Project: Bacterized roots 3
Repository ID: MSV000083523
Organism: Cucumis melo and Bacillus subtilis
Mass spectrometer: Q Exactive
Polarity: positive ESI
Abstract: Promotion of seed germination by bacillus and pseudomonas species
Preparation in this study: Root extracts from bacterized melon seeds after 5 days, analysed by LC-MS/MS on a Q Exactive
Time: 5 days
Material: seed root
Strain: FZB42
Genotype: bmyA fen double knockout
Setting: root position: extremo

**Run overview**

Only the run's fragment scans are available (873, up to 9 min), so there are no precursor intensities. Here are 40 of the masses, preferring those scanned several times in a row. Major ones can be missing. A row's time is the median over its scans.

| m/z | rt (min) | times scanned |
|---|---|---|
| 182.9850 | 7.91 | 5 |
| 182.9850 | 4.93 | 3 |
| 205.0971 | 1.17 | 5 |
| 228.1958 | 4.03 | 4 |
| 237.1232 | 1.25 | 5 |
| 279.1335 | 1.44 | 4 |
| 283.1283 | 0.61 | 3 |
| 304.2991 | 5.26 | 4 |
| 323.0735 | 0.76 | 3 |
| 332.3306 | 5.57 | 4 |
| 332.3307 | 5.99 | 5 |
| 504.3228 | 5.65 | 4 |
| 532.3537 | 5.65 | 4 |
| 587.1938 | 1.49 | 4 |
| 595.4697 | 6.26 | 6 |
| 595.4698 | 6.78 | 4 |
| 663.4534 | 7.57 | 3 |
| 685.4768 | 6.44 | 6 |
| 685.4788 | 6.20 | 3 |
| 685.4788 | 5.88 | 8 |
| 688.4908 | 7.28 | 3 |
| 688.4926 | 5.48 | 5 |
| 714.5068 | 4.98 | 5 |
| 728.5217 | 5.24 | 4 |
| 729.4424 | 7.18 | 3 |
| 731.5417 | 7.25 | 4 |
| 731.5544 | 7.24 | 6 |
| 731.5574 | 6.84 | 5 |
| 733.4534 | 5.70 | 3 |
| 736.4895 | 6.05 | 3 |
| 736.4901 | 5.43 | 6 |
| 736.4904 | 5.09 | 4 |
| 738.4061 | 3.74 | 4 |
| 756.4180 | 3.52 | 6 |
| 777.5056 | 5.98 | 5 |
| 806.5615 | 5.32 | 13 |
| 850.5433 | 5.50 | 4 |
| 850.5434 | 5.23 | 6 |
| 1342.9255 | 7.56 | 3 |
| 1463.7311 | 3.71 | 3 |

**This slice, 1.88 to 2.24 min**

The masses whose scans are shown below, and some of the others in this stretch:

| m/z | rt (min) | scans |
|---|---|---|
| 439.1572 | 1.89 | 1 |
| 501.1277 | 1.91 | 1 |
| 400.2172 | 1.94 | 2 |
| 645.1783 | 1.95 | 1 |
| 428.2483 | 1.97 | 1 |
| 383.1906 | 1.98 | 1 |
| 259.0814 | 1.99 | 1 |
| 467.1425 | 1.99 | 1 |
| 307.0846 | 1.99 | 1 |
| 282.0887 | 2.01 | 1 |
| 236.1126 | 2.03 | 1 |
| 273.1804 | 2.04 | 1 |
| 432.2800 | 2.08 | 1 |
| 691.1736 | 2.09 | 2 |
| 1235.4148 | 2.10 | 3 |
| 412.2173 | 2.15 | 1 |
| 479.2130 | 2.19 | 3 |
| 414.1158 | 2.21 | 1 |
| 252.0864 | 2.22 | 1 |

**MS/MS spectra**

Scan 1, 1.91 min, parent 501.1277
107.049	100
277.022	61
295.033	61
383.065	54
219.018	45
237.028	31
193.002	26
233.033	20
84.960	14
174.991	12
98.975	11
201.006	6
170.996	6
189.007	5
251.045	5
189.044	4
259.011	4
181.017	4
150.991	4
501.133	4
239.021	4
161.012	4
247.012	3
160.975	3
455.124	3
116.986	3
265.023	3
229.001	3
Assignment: Reads as metal adduct ion.

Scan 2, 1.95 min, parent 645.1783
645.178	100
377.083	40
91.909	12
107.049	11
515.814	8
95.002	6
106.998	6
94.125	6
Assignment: Tentative composition C29H34NaO15+.
Ranked candidates for C29H34O15 [M+Na]+: 14% COc1cc(COCC2(O)COC(OC3C(Oc4cc5oc(=O)ccc5cc4OC)OC(CO)C(O)C3O)C2O)ccc1O; 86% something else

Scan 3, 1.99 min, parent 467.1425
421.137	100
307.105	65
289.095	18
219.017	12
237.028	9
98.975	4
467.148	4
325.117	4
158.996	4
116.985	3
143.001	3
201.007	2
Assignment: Reads as metal adduct ion.

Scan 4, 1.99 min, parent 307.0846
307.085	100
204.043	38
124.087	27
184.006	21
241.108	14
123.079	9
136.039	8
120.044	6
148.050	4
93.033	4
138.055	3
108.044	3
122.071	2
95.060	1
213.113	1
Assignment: [M+H]+ of C13H14N4O3S, probably Cc1cc(C)nc(NS(=O)(=O)c2ccc(NC=O)cc2)n1. Class: Benzene and substituted derivatives.
Ranked candidates for C13H14N4O3S [M+H]+: 73% Cc1cc(C)nc(NS(=O)(=O)c2ccc(NC=O)cc2)n1; 27% something else

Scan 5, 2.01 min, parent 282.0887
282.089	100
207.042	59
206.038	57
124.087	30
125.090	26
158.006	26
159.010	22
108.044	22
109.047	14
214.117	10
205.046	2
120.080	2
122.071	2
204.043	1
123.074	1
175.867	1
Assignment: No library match. No formula scored well. Low-mass fragments fit 124.087 C6H10N3+, 108.044 C6H6NO+.

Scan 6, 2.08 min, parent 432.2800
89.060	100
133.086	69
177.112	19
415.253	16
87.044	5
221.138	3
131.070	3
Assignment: [M+NH4]+ of C18H38O10, probably Nonaethylene glycol, OCCOCCOCCOCCOCCOCCOCCOCCOCCO.
Ranked candidates for C18H38O10 [M+NH4]+: 88% Nonaethylene glycol, OCCOCCOCCOCCOCCOCCOCCOCCOCCO; 12% something else

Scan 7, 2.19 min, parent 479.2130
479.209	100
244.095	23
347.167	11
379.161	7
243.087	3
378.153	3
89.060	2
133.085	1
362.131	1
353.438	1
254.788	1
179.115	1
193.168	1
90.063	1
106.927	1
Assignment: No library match. Tentative formulas, best first: C22H31N4O8+, score 0.14. Low-mass fragments fit 89.060 C4H9O2+.

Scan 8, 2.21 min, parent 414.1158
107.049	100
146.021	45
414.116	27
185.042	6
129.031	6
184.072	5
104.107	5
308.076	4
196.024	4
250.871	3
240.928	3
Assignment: Tentative composition C19H21NNaO8+. This ion alone may not settle the call.

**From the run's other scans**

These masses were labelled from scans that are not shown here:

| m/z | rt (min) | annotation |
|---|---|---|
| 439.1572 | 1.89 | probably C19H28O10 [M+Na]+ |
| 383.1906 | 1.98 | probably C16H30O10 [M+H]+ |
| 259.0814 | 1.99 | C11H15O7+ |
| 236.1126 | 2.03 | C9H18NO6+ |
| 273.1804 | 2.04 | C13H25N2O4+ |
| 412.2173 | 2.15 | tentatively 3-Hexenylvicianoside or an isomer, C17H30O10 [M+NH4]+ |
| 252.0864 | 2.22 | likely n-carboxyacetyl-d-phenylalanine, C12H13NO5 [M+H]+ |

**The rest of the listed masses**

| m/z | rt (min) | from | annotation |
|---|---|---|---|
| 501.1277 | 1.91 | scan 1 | probably a metal adduct ion |
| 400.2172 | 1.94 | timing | probably [M+NH4]+ of the molecule that gives 383.1906 (C16H30O10) |
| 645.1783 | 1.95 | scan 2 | tentatively C29H34NaO15+ |
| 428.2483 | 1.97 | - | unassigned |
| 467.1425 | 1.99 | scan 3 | probably a metal adduct ion |
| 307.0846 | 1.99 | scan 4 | likely Cc1cc(C)nc(NS(=O)(=O)c2ccc(NC=O)cc2)n1, C13H14N4O3S [M+H]+ |
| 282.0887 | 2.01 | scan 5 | unassigned |
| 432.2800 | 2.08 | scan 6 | likely Nonaethylene glycol, C18H38O10 [M+NH4]+, usually a lab contaminant |
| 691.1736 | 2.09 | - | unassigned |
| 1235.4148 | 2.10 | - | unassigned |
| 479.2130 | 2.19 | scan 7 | unassigned |
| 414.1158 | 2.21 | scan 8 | tentatively C19H21NNaO8+ |

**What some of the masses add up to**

- At 1.98 min, 2 masses probably come from one molecule, C16H30O10: 383.1906 [M+H]+ and 400.2172 [M+NH4]+.